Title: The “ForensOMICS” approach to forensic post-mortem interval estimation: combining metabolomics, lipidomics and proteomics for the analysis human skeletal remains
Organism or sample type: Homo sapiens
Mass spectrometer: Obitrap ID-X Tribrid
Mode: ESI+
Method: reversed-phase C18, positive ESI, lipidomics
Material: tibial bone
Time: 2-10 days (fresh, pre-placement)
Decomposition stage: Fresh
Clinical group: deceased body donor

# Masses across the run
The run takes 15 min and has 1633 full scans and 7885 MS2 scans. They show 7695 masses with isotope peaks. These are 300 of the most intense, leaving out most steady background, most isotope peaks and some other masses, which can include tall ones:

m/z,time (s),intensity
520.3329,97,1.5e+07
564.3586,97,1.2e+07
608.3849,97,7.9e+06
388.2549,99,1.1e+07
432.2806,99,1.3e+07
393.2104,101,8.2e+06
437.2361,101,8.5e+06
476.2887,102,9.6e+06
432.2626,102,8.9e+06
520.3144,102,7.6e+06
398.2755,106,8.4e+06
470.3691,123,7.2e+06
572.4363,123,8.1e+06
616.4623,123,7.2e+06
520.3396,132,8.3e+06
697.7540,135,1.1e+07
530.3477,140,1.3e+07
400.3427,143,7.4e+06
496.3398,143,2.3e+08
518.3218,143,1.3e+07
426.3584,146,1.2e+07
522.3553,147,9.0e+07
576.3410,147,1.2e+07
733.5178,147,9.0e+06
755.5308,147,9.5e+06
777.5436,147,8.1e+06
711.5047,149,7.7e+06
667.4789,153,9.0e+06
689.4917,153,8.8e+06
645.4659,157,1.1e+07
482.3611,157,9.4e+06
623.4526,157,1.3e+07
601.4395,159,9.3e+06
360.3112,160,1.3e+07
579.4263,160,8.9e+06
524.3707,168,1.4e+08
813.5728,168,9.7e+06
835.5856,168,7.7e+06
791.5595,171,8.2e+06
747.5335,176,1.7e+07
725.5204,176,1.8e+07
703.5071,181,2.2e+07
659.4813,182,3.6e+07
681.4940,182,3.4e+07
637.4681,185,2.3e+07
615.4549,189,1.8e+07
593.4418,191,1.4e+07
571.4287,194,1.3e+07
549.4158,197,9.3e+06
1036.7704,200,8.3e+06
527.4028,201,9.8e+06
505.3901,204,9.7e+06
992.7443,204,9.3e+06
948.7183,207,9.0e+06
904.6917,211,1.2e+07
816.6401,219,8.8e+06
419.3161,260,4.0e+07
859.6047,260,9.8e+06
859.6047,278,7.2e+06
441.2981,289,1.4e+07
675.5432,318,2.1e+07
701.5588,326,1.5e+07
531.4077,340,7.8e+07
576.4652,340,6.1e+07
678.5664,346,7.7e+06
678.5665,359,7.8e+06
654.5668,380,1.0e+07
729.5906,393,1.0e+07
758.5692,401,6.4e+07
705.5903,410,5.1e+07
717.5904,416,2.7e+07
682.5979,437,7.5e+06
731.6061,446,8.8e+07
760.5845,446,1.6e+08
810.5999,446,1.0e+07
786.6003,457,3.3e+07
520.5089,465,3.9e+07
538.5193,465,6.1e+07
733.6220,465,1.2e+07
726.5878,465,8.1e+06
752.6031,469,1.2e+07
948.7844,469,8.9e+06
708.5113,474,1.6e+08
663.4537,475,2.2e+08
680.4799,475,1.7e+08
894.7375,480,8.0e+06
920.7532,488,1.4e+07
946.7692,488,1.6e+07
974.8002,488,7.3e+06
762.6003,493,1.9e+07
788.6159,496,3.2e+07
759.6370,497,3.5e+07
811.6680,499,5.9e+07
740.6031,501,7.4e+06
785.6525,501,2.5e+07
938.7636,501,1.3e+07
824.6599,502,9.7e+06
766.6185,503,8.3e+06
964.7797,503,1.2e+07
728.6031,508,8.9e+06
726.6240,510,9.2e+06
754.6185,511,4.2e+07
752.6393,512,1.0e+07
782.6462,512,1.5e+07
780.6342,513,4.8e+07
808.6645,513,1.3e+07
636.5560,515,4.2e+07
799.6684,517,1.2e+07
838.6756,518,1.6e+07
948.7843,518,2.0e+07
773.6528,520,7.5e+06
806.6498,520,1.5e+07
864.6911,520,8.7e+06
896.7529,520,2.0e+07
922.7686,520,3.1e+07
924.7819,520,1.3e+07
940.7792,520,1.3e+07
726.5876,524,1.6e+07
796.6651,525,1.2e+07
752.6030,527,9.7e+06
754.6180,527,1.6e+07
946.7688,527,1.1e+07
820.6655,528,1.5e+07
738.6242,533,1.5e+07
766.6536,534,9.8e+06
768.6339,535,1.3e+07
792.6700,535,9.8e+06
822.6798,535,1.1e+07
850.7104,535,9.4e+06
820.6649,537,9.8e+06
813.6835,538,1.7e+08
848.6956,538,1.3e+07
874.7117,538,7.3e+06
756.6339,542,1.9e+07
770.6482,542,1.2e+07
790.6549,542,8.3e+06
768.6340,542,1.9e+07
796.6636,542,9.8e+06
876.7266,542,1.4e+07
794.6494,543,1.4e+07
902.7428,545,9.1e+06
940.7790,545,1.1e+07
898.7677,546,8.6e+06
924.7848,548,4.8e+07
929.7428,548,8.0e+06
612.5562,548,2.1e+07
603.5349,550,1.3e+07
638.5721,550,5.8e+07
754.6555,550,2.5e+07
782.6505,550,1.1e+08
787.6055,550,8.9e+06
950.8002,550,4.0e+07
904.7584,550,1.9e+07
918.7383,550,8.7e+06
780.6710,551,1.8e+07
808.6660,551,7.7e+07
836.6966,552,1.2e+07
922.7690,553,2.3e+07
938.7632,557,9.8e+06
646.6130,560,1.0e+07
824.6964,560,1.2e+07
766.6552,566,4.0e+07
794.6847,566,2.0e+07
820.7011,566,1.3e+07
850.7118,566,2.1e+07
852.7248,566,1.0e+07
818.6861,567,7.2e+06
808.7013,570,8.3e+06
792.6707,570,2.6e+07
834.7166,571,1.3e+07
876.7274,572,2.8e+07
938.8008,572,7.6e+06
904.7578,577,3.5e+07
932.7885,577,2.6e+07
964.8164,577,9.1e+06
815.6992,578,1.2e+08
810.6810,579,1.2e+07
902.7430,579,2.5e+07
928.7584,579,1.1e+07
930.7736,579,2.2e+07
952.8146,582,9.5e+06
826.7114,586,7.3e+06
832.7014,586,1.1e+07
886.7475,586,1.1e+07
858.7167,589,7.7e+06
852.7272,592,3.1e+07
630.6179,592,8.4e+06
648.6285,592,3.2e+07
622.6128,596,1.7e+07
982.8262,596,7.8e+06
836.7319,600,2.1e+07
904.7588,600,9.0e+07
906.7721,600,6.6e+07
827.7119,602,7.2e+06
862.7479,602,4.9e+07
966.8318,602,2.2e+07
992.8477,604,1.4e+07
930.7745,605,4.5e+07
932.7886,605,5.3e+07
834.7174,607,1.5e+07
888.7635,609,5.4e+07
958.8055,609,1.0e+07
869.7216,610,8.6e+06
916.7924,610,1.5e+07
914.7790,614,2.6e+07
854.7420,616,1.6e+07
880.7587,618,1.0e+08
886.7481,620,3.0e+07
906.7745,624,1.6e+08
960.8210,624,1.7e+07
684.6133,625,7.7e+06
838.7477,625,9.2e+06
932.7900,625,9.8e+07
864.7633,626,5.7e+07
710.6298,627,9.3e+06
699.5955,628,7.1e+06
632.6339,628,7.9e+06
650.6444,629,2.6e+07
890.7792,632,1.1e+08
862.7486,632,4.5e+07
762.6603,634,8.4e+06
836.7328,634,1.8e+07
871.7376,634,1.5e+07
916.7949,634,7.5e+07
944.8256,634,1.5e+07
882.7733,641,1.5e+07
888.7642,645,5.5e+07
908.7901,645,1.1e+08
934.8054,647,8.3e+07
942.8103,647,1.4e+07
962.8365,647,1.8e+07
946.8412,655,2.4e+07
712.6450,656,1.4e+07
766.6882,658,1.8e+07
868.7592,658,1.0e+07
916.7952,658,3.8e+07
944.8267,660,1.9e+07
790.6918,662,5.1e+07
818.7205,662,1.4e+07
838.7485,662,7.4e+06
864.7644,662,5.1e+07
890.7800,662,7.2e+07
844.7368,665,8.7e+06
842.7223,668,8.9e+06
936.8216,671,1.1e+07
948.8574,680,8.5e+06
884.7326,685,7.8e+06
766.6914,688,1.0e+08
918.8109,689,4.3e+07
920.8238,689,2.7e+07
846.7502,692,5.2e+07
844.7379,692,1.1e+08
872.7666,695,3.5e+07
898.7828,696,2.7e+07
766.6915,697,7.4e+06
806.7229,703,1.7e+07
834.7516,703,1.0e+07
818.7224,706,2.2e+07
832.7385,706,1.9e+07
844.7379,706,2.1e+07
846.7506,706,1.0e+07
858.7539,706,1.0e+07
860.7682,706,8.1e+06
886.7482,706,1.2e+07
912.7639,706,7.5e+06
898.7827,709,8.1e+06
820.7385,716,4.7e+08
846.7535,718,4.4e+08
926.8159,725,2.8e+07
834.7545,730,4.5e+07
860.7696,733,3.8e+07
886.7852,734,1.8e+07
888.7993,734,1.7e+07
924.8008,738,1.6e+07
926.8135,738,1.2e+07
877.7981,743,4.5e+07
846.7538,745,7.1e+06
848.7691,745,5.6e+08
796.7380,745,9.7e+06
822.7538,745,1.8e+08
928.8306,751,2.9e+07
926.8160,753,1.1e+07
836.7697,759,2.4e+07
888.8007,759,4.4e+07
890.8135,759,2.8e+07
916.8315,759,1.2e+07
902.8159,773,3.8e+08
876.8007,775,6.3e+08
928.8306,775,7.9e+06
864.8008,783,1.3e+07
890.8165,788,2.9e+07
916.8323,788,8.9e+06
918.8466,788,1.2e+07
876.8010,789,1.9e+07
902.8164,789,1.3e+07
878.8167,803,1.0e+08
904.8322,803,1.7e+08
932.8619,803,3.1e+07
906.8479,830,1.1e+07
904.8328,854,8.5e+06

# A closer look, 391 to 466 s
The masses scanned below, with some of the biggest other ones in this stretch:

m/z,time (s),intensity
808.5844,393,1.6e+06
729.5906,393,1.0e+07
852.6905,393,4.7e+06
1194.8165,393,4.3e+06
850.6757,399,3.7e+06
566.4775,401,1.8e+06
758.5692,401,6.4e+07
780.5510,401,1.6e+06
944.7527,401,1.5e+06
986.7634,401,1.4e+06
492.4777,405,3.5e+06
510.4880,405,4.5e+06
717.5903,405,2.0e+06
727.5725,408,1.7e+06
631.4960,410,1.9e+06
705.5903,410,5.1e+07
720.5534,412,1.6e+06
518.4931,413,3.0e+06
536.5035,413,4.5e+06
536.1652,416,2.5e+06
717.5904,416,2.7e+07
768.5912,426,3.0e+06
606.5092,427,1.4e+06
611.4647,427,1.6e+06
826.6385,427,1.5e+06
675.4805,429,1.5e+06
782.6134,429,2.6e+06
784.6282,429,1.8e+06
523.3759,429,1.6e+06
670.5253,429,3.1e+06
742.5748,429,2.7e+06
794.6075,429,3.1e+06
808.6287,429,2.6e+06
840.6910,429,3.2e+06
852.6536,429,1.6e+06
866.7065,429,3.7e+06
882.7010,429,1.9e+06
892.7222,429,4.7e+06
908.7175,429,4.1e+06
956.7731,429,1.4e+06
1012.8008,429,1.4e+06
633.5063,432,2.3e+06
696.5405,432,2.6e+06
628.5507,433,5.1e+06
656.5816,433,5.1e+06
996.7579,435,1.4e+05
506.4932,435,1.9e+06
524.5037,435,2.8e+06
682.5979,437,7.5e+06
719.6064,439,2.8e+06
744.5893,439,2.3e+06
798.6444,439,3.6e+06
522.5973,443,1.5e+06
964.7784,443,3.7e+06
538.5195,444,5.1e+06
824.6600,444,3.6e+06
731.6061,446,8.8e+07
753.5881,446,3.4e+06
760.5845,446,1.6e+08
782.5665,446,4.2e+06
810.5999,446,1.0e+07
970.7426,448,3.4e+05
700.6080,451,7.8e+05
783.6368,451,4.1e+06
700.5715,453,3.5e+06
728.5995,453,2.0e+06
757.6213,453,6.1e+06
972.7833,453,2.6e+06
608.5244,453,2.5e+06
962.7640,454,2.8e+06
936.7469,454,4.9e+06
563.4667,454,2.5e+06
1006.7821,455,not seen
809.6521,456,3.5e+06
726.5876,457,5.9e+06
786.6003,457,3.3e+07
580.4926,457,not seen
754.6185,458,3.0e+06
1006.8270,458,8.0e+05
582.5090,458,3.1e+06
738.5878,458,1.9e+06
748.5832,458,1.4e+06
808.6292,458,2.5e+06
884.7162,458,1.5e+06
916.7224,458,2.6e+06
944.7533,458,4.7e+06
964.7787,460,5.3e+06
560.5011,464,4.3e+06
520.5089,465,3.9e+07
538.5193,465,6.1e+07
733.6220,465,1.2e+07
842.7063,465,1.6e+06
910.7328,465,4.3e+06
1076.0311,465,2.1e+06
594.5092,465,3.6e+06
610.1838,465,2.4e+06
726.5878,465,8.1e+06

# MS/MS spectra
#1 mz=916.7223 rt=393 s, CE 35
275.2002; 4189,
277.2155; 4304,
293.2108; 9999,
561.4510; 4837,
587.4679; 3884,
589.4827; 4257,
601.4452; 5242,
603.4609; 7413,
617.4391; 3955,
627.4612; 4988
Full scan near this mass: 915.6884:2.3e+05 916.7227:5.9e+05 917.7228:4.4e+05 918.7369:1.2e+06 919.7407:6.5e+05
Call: Best ion formula, uncertain: C55H98NO9+.
Assigned peaks:
- 275.2002 C18H27O2+
- 277.2155 C18H29O2+
- 293.2108 C18H29O3+
- 561.4510 C35H61O5+
- 587.4679 C37H63O5+
- 589.4827 C37H65O5+
- 601.4452 C37H61O6+
- 603.4609 C37H63O6+
- 617.4391 C37H61O7+
- 627.4612 C39H63O6+

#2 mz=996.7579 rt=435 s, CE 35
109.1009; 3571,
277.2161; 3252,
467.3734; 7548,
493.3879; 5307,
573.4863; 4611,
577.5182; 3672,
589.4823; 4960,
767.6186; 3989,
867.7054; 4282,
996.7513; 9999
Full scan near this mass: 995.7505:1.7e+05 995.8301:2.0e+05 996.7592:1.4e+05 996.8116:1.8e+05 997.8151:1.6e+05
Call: Low-mass fragments fit 109.1009 C8H13+. The spectrum may be mixed.

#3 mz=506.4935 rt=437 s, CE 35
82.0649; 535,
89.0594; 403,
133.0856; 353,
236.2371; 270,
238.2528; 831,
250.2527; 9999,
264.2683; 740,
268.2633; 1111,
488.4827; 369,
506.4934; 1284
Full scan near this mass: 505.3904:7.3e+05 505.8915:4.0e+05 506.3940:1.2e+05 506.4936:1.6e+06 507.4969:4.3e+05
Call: Ion formula C33H64NO2+; adduct and structure open. Class: Sphingolipids.
Assigned peaks:
- 82.0649 C5H8N+
- 238.2528 C16H32N+
- 250.2527 C17H32N+
- 264.2683 C18H34N+
- 268.2633 C17H34NO+
- 506.4934 C33H64NO2+ precursor

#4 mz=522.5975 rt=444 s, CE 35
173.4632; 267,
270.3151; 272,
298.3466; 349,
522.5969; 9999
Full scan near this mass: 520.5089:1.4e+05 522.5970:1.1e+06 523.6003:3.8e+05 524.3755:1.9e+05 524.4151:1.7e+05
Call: Ion formula C36H76N+; adduct and structure open. Class: Organonitrogen compounds.
Assigned peaks:
- 270.3151 C18H40N+
- 298.3466 C20H44N+
- 522.5969 C36H76N+ precursor

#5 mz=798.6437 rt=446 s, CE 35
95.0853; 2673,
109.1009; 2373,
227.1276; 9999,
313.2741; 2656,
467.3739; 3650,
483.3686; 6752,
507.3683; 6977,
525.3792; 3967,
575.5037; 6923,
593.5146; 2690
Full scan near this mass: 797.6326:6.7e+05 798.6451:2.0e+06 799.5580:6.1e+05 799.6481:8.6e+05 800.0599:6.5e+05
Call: Best ion formula, uncertain: C46H88NO9+.
Assigned peaks:
- 95.0853 C7H11+
- 109.1009 C8H13+
- 227.1276 C12H19O4+
- 313.2741 C19H37O3+
- 467.3739 C28H51O5+
- 483.3686 C28H51O6+
- 525.3792 C30H53O7+
- 575.5037 C37H67O4+
- 593.5146 C37H69O5+

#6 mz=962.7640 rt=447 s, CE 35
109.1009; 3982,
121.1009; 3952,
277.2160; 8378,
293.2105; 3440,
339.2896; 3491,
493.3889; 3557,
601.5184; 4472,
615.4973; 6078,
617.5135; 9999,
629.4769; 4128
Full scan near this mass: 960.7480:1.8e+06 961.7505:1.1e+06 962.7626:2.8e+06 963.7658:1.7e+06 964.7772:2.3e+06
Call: Best ion formula, uncertain: C57H104NO10+. Another ion of the same compound would help confirm this.
Assigned peaks:
- 109.1009 C8H13+
- 121.1009 C9H13+
- 277.2160 C18H29O2+
- 293.2105 C18H29O3+
- 339.2896 C21H39O3+
- 493.3889 C30H53O5+
- 601.5184 C39H69O4+
- 615.4973 C39H67O5+
- 617.5135 C39H69O5+
- 629.4769 C39H65O6+

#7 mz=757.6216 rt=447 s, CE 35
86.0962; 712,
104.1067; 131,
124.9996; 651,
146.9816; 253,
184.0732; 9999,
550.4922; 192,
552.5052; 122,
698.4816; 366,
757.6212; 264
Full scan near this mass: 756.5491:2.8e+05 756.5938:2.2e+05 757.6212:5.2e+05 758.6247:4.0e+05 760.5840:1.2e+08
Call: [M+H]+ of SM 38:2;O2, C43H85N2O6P.
Assigned peaks:
- 86.0962 C5H12N+
- 124.9996 C2H6O4P+
- 184.0732 C5H15NO4P+
- 757.6212 C43H86N2O6P+ precursor

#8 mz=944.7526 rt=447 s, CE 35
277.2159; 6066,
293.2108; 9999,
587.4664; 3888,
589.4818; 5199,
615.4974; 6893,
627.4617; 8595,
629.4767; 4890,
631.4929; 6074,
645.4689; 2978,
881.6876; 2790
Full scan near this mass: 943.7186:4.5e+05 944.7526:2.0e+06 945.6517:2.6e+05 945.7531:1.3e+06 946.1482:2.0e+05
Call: C57H102NO9+; most likely C57H98O9 as [M+NH4]+. No structure assigned.
Assigned peaks:
- 277.2159 C18H29O2+
- 293.2108 C18H29O3+
- 587.4664 C37H63O5+
- 589.4818 C37H65O5+
- 615.4974 C39H67O5+
- 627.4617 C39H63O6+
- 629.4767 C39H65O6+
- 631.4929 C39H67O6+
- 645.4689 C39H65O7+
- 881.6876 C55H93O8+

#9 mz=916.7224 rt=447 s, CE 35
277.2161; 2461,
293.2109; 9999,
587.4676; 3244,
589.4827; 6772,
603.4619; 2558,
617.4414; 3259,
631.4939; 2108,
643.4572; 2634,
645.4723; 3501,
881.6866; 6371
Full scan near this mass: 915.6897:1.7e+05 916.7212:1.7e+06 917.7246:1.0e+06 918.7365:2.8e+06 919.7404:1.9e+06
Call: Best ion formula, uncertain: C55H98NO9+.
Assigned peaks:
- 277.2161 C18H29O2+
- 293.2109 C18H29O3+
- 587.4676 C37H63O5+
- 589.4827 C37H65O5+
- 603.4619 C37H63O6+
- 617.4414 C37H61O7+
- 631.4939 C39H67O6+
- 643.4572 C39H63O7+
- 645.4723 C39H65O7+
- 881.6866 C55H93O8+ loss of H2O + NH3

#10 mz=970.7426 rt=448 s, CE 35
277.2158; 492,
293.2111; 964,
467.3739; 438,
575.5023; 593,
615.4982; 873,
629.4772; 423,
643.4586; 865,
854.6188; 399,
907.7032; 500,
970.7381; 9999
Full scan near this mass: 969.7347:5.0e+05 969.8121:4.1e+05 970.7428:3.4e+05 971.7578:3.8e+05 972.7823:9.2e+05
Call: Unknown.

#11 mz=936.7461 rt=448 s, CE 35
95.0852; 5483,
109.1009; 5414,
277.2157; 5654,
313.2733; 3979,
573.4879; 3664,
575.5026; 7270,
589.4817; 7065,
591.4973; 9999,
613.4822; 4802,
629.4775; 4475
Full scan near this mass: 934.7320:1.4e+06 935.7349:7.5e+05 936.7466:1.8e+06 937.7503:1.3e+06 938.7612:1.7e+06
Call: Low-mass fragments fit 109.1009 C8H13+, 95.0852 C7H11+.

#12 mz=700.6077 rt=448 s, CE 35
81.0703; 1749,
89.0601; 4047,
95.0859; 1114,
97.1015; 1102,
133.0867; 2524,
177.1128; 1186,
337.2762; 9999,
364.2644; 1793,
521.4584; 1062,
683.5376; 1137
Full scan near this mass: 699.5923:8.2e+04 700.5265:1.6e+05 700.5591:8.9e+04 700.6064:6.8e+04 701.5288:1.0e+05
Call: Best ion formula, uncertain: C41H82NO7+. The spectrum may be mixed.
Assigned peaks:
- 81.0703 C6H9+
- 95.0859 C7H11+
- 97.1015 C7H13+
- 337.2762 C24H35N+•

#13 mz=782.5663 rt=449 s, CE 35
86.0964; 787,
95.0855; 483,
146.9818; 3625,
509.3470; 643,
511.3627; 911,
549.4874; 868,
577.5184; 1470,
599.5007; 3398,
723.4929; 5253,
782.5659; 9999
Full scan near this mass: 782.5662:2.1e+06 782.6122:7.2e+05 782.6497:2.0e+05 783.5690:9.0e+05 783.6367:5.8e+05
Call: Probably PC 34:1, C42H82NO8P, as [M+Na]+.
Assigned peaks:
- 86.0964 C5H12N+
- 95.0855 C7H11+
- 146.9818 C2H5NaO4P+
- 549.4874 C35H65O4+
- 577.5184 C37H69O4+
- 723.4929 C39H73NaO8P+ loss of C3H9N
- 782.5659 C42H82NNaO8P+ precursor

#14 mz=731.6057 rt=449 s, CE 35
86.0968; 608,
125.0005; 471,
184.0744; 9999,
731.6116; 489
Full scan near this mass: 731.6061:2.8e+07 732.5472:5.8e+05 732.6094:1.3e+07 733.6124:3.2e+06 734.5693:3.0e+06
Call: Ion formula C41H84N2O6P+; adduct and structure open.
Assigned peaks:
- 86.0968 C5H12N+
- 125.0005 C2H6O4P+
- 731.6116 C41H84N2O6P+ precursor

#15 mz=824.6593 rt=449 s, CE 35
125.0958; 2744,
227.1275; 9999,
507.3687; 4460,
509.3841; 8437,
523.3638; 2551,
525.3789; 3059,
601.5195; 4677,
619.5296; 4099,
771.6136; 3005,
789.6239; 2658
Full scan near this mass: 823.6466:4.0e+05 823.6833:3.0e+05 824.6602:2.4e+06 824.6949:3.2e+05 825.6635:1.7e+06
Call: Best ion formula, uncertain: C48H90NO9+.
Assigned peaks:
- 125.0958 C8H13O+
- 227.1275 C12H19O4+
- 507.3687 C30H51O6+
- 509.3841 C30H53O6+
- 523.3638 C30H51O7+
- 525.3789 C30H53O7+
- 601.5195 C39H69O4+
- 619.5296 C39H71O5+
- 771.6136 C48H83O7+ loss of 2 H2O + NH3
- 789.6239 C48H85O8+ loss of H2O + NH3

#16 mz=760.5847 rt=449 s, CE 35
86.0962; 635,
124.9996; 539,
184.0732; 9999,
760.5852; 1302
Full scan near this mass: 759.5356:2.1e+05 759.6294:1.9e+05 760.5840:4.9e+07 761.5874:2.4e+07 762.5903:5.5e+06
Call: Appears at about the same time as scan 13, and together they fit one molecule, C42H82NO8P, as [M+Na]+ there and [M+H]+ here. So this ion is probably C42H83NO8P+.
Assigned peaks:
- 86.0962 C5H12N+
- 124.9996 C2H6O4P+
- 184.0732 C5H15NO4P+
- 760.5852 C42H83NO8P+ precursor

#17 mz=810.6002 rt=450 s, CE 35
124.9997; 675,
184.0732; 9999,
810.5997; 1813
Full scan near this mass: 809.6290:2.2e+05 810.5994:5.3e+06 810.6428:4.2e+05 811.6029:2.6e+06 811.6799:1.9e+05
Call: C46H85NO8P+; most likely C46H84NO8P as [M+H]+. No structure assigned. Class: Glycerophospholipids.
Assigned peaks:
- 124.9997 C2H6O4P+
- 184.0732 C5H15NO4P+
- 810.5997 C46H85NO8P+ precursor

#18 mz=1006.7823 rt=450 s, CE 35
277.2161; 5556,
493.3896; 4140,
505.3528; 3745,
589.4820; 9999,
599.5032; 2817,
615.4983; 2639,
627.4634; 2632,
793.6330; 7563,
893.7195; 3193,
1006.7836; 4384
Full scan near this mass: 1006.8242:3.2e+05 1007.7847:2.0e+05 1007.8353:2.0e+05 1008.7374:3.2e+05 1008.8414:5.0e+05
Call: Unknown.

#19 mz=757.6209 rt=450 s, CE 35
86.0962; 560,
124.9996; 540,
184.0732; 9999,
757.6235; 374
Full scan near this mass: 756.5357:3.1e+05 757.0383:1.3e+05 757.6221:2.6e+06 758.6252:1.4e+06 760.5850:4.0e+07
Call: [M+H]+ of SM 38:2;O2, C43H85N2O6P.
Assigned peaks:
- 86.0962 C5H12N+
- 124.9996 C2H6O4P+
- 184.0732 C5H15NO4P+
- 757.6235 C43H86N2O6P+ precursor

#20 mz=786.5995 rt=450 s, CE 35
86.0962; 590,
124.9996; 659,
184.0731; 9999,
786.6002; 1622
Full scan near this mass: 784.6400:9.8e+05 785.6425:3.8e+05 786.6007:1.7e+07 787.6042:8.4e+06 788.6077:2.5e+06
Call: Ion formula C44H85NO8P+; adduct and structure open. Class: Glycerophospholipids.
Assigned peaks:
- 86.0962 C5H12N+
- 124.9996 C2H6O4P+
- 184.0731 C5H15NO4P+
- 786.6002 C44H85NO8P+ precursor

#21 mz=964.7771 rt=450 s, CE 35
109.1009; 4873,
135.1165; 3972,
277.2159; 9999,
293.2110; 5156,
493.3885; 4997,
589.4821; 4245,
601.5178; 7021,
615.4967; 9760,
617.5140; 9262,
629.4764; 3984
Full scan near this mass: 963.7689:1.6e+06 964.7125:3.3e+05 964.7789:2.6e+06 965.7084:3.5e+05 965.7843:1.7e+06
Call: Low-mass fragments fit 135.1165 C10H15+, 109.1009 C8H13+.

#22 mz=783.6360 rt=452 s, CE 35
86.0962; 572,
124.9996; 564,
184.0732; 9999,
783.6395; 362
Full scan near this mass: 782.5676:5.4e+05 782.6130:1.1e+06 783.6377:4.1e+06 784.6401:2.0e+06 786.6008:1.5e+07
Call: C45H88N2O6P+; most likely C45H87N2O6P as [M+H]+. No structure assigned. Class: Sphingolipids.
Assigned peaks:
- 86.0962 C5H12N+
- 124.9996 C2H6O4P+
- 184.0732 C5H15NO4P+
- 783.6395 C45H88N2O6P+ precursor

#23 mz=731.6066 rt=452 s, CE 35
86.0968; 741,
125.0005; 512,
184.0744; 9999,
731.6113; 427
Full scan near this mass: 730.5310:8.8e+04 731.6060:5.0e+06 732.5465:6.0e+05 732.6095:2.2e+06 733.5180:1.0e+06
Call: Ion formula C41H84N2O6P+; adduct and structure open.
Assigned peaks:
- 86.0968 C5H12N+
- 125.0005 C2H6O4P+
- 731.6113 C41H84N2O6P+ precursor

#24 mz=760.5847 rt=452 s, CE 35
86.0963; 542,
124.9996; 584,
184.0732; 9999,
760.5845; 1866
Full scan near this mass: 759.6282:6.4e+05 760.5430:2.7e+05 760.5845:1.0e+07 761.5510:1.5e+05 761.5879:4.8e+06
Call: Comes out with scan 13, and the two masses fit one molecule, C42H82NO8P, as [M+Na]+ there and [M+H]+ here. The ion is then C42H83NO8P+.
Assigned peaks:
- 86.0963 C5H12N+
- 124.9996 C2H6O4P+
- 184.0732 C5H15NO4P+
- 760.5845 C42H83NO8P+ precursor

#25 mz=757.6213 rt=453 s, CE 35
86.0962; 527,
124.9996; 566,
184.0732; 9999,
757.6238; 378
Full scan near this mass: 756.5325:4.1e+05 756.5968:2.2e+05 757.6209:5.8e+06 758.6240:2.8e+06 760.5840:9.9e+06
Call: [M+H]+ of SM 38:2;O2, C43H85N2O6P.
Assigned peaks:
- 86.0962 C5H12N+
- 124.9996 C2H6O4P+
- 184.0732 C5H15NO4P+
- 757.6238 C43H86N2O6P+ precursor

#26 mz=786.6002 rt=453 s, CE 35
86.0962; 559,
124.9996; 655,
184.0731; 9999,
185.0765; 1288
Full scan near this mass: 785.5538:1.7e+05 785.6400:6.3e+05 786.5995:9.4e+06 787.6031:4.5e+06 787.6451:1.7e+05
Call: Ion formula C44H85NO8P+; adduct and structure open. Class: Glycerophospholipids.
Assigned peaks:
- 86.0962 C5H12N+
- 124.9996 C2H6O4P+
- 184.0731 C5H15NO4P+

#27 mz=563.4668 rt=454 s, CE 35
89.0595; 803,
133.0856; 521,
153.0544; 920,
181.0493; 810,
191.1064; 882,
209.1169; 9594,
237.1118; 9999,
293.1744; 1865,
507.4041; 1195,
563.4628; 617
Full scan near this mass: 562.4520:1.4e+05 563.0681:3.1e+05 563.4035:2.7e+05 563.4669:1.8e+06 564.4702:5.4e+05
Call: Ion formula C35H63O5+; adduct and structure open.
Assigned peaks:
- 153.0544 C8H9O3+
- 181.0493 C9H9O4+
- 191.1064 C12H15O2+
- 209.1169 C12H17O3+
- 237.1118 C13H17O4+
- 293.1744 C17H25O4+
- 507.4041 C31H55O5+ loss of C4H8
- 563.4628 C35H63O5+ precursor

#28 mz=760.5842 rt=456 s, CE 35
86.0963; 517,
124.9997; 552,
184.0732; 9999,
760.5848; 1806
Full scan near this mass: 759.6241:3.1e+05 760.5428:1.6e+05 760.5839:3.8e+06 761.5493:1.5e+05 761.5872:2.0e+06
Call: Comes out with scan 13, and the two masses fit one molecule, C42H82NO8P, as [M+Na]+ there and [M+H]+ here. That would make the ion C42H83NO8P+.
Assigned peaks:
- 86.0963 C5H12N+
- 124.9997 C2H6O4P+
- 184.0732 C5H15NO4P+
- 760.5848 C42H83NO8P+ precursor

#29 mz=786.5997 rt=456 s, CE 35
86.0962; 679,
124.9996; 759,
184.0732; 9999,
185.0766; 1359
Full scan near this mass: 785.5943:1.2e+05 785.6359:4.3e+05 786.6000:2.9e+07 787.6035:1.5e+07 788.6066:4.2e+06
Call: Ion formula C44H85NO8P+; adduct and structure open. Class: Glycerophospholipids.
Assigned peaks:
- 86.0962 C5H12N+
- 124.9996 C2H6O4P+
- 184.0732 C5H15NO4P+

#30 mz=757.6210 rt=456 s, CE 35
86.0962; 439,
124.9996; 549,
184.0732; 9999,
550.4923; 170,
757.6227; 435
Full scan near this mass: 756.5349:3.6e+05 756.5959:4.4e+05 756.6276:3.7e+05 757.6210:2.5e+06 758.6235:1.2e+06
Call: [M+H]+ of SM 38:2;O2, C43H85N2O6P.
Assigned peaks:
- 86.0962 C5H12N+
- 124.9996 C2H6O4P+
- 184.0732 C5H15NO4P+
- 757.6227 C43H86N2O6P+ precursor

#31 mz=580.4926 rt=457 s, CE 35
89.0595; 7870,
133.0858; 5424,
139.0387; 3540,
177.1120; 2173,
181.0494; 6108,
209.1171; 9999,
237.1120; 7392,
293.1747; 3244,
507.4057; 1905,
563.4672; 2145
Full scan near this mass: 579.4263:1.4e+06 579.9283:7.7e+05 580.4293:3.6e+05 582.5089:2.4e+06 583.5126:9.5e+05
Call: C35H66NO5+; most likely C35H62O5 as [M+NH4]+. No structure assigned.
Assigned peaks:
- 139.0387 C7H7O3+
- 181.0494 C9H9O4+
- 209.1171 C12H17O3+
- 237.1120 C13H17O4+
- 293.1747 C17H25O4+
- 563.4672 C35H63O5+ loss of NH3

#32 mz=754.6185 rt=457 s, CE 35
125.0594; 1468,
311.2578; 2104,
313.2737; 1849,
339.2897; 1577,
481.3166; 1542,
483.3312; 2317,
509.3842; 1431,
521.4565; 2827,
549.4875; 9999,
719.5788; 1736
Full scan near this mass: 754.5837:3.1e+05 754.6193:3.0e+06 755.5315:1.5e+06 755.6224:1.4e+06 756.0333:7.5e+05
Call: C44H84NO8+; most likely C44H80O8 as [M+NH4]+. No structure assigned.
Assigned peaks:
- 125.0594 C7H9O2+
- 311.2578 C19H35O3+
- 313.2737 C19H37O3+
- 339.2897 C21H39O3+
- 483.3312 C27H47O7+
- 509.3842 C30H53O6+
- 521.4565 C33H61O4+
- 549.4875 C35H65O4+
- 719.5788 C44H79O7+ loss of H2O + NH3

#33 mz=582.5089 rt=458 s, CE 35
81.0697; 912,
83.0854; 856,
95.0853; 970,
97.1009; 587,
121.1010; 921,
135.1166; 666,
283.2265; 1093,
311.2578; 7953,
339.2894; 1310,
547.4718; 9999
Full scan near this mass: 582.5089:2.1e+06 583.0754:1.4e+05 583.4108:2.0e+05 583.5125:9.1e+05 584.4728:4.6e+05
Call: DG 16:1_16:1, C35H64O5, [M+NH4]+; diacylglycerol by its class-specific fragments.
Assigned peaks:
- 81.0697 C6H9+
- 83.0854 C6H11+
- 95.0853 C7H11+
- 97.1009 C7H13+
- 121.1010 C9H13+
- 135.1166 C10H15+
- 283.2265 C17H31O3+
- 311.2578 C19H35O3+
- 339.2894 C21H39O3+
- 547.4718 C35H63O4+ loss of H2O + NH3

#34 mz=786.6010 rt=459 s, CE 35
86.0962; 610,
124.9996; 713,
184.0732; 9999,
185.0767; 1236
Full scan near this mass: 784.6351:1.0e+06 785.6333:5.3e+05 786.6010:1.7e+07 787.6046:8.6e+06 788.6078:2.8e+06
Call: Ion formula C44H85NO8P+; adduct and structure open. Class: Glycerophospholipids.
Assigned peaks:
- 86.0962 C5H12N+
- 124.9996 C2H6O4P+
- 184.0732 C5H15NO4P+

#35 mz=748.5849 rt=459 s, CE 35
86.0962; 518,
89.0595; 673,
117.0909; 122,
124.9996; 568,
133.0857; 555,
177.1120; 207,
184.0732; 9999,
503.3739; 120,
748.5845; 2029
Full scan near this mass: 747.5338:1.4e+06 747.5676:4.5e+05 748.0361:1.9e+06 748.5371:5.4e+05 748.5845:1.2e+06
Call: [M+H]+ of PC 33:0, C41H82NO8P.
Assigned peaks:
- 86.0962 C5H12N+
- 124.9996 C2H6O4P+
- 184.0732 C5H15NO4P+
- 748.5845 C41H83NO8P+ precursor

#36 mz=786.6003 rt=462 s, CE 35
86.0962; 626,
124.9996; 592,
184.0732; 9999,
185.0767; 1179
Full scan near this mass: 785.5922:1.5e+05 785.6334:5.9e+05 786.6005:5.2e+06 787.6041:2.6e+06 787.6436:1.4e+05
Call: Ion formula C44H85NO8P+; adduct and structure open. Class: Glycerophospholipids.
Assigned peaks:
- 86.0962 C5H12N+
- 124.9996 C2H6O4P+
- 184.0732 C5H15NO4P+

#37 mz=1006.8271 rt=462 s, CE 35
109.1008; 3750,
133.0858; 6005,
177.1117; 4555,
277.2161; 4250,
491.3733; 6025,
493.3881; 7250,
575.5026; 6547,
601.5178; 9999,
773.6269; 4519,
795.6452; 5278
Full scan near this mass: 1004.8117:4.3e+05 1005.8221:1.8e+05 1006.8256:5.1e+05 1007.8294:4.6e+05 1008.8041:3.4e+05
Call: Low-mass fragments fit 133.0858 C6H13O3+, 109.1008 C8H13+.

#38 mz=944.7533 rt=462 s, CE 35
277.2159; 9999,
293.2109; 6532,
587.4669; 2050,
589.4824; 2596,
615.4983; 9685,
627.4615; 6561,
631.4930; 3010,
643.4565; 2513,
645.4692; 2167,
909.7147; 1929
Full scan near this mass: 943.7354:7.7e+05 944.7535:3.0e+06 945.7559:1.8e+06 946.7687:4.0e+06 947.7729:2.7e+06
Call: C57H102NO9+; most likely C57H98O9 as [M+NH4]+. No structure assigned.
Assigned peaks:
- 277.2159 C18H29O2+
- 293.2109 C18H29O3+
- 587.4669 C37H63O5+
- 589.4824 C37H65O5+
- 615.4983 C39H67O5+
- 627.4615 C39H63O6+
- 631.4930 C39H67O6+
- 643.4565 C39H63O7+
- 645.4692 C39H65O7+
- 909.7147 C57H97O8+ loss of H2O + NH3

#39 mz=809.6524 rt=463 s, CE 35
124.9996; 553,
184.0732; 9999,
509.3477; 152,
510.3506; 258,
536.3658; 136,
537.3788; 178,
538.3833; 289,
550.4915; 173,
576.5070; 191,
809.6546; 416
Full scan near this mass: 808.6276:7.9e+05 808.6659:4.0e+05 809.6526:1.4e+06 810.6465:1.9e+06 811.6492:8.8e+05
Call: Probably SM 42:4;O2, C47H89N2O6P, as [M+H]+.
Assigned peaks:
- 124.9996 C2H6O4P+
- 184.0732 C5H15NO4P+
- 809.6546 C47H90N2O6P+ precursor

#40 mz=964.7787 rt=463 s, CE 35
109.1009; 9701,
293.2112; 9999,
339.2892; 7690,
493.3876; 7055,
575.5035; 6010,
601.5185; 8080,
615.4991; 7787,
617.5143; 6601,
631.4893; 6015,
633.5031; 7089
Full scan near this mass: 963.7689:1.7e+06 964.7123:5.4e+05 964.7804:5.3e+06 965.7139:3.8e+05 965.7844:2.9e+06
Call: Low-mass fragments fit 109.1009 C8H13+.

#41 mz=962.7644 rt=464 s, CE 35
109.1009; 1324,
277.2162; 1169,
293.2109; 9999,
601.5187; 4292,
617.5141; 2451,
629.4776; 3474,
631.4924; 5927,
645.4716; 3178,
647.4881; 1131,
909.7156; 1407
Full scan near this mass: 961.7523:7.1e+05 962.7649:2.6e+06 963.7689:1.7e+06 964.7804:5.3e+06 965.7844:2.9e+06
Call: Best ion formula, uncertain: C57H104NO10+.
Assigned peaks:
- 109.1009 C8H13+
- 277.2162 C18H29O2+
- 293.2109 C18H29O3+
- 601.5187 C39H69O4+
- 617.5141 C39H69O5+
- 629.4776 C39H65O6+
- 631.4924 C39H67O6+
- 645.4716 C39H65O7+
- 647.4881 C39H67O7+
- 909.7156 C57H97O8+ loss of 2 H2O + NH3

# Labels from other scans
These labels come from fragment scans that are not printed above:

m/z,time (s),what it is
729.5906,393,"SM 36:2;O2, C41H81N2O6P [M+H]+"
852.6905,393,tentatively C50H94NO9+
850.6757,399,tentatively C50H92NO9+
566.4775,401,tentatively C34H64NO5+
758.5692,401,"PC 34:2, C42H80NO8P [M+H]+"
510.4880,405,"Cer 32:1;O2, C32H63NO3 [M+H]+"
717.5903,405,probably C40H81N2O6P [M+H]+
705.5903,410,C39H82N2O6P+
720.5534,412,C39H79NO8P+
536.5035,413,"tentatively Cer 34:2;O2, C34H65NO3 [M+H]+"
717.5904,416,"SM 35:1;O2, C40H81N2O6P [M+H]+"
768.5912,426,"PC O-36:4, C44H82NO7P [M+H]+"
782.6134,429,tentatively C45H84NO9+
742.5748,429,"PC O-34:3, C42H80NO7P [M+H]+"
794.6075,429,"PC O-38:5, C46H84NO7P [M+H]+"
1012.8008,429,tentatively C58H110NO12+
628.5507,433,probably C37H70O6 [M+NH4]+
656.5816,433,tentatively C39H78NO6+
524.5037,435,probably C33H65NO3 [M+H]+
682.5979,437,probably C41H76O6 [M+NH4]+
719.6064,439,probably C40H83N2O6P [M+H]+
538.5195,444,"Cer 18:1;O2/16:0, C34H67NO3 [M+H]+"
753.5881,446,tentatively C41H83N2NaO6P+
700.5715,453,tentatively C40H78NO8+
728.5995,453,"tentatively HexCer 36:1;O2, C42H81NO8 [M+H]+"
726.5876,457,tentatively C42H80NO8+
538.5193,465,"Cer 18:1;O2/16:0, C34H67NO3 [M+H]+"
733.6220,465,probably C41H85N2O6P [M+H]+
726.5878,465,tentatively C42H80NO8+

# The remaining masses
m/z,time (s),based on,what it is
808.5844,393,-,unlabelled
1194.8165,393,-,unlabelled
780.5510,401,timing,probably [M+Na]+ of the molecule that gives 758.5692 (PC 34:2)
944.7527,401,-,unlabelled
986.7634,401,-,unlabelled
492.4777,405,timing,probably [M+H-H2O]+ of the molecule that gives 510.4880 (Cer 32:1;O2)
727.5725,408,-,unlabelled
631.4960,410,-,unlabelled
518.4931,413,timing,probably [M+H-H2O]+ of the molecule that gives 536.5035 (tentatively Cer 34:2;O2)
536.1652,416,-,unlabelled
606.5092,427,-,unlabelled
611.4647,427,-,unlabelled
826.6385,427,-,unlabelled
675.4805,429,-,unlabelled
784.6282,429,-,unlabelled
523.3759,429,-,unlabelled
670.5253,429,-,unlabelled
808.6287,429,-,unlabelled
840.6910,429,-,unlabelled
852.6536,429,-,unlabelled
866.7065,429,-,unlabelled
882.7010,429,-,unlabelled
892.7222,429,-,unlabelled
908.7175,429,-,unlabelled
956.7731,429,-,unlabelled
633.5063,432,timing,probably [M+Na]+ of the molecule that gives 628.5507 (C37H70O6)
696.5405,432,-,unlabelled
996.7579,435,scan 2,unlabelled
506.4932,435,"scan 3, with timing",probably [M+H-H2O]+ of the molecule that gives 524.5037 (C33H65NO3)
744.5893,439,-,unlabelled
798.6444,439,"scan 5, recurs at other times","tentatively C46H88NO9+ (perhaps background, or a peak's tail)"
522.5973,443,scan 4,C36H76N+
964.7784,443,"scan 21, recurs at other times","unlabelled (perhaps background, or a peak's tail)"
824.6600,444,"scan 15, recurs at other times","tentatively C48H90NO9+ (perhaps background, or a peak's tail)"
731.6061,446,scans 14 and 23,C41H84N2O6P+
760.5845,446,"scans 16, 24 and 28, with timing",probably [M+H]+ of the molecule that gives 782.5665 (likely PC 34:1)
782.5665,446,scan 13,"likely PC 34:1, C42H82NO8P [M+Na]+"
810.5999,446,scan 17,probably C46H84NO8P [M+H]+
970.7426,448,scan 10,unlabelled
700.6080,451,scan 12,tentatively C41H82NO7+ (the spectrum may be mixed)
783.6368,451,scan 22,probably C45H87N2O6P [M+H]+
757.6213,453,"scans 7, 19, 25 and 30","SM 38:2;O2, C43H85N2O6P [M+H]+"
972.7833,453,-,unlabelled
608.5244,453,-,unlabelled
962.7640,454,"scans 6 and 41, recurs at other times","tentatively C57H104NO10+ (perhaps background, or a peak's tail)"
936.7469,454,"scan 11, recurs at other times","unlabelled (perhaps background, or a peak's tail)"
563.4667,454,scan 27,C35H63O5+
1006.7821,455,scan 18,unlabelled
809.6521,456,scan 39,"likely SM 42:4;O2, C47H89N2O6P [M+H]+"
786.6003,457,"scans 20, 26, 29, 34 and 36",C44H85NO8P+
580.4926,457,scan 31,"probably C35H62O5 [M+NH4]+ (not in the survey scan, so doubtful)"
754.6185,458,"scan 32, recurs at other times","probably C44H80O8 [M+NH4]+ (perhaps background, or a peak's tail)"
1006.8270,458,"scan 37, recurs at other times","unlabelled (perhaps background, or a peak's tail)"
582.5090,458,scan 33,"DG 16:1_16:1, C35H64O5 [M+NH4]+"
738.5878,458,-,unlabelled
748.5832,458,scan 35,"PC 33:0, C41H82NO8P [M+H]+"
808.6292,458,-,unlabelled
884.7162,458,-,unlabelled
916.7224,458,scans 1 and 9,tentatively C55H98NO9+
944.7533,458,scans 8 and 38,probably C57H98O9 [M+NH4]+
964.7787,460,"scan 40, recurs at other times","unlabelled (perhaps background, or a peak's tail)"
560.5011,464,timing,probably [M+Na]+ of the molecule that gives 538.5193 (Cer 18:1;O2/16:0)
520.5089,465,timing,probably [M+H-H2O]+ of the molecule that gives 538.5193 (Cer 18:1;O2/16:0)
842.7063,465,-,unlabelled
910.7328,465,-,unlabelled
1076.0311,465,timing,probably [2M+H]+ of the molecule that gives 538.5193 (Cer 18:1;O2/16:0)
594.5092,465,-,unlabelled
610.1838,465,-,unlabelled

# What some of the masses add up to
- At 401 s, 2 masses probably come from one molecule, PC 34:2 (C42H80NO8P): 758.5692 [M+H]+ and 780.5510 [M+Na]+.
- At 405 s, 2 masses probably come from one molecule, Cer 32:1;O2 (C32H63NO3): 510.4880 [M+H]+ and 492.4777 [M+H-H2O]+.
- At 413 s, 2 masses probably come from one molecule, tentatively Cer 34:2;O2 (C34H65NO3): 536.5035 [M+H]+ and 518.4931 [M+H-H2O]+.
- At 433 s, 2 masses probably come from one molecule, C37H70O6: 628.5507 [M+NH4]+ and 633.5063 [M+Na]+.
- At 435 s, 2 masses probably come from one molecule, C33H65NO3: 524.5037 [M+H]+ and 506.4932 [M+H-H2O]+.
- At 446 s, 2 masses probably come from one molecule, likely PC 34:1 (C42H82NO8P): 782.5665 [M+Na]+ and 760.5845 [M+H]+.
- At 465 s, 4 masses probably come from one molecule, Cer 18:1;O2/16:0 (C34H67NO3): 538.5193 [M+H]+, 560.5011 [M+Na]+, 520.5089 [M+H-H2O]+ and 1076.0311 [2M+H]+.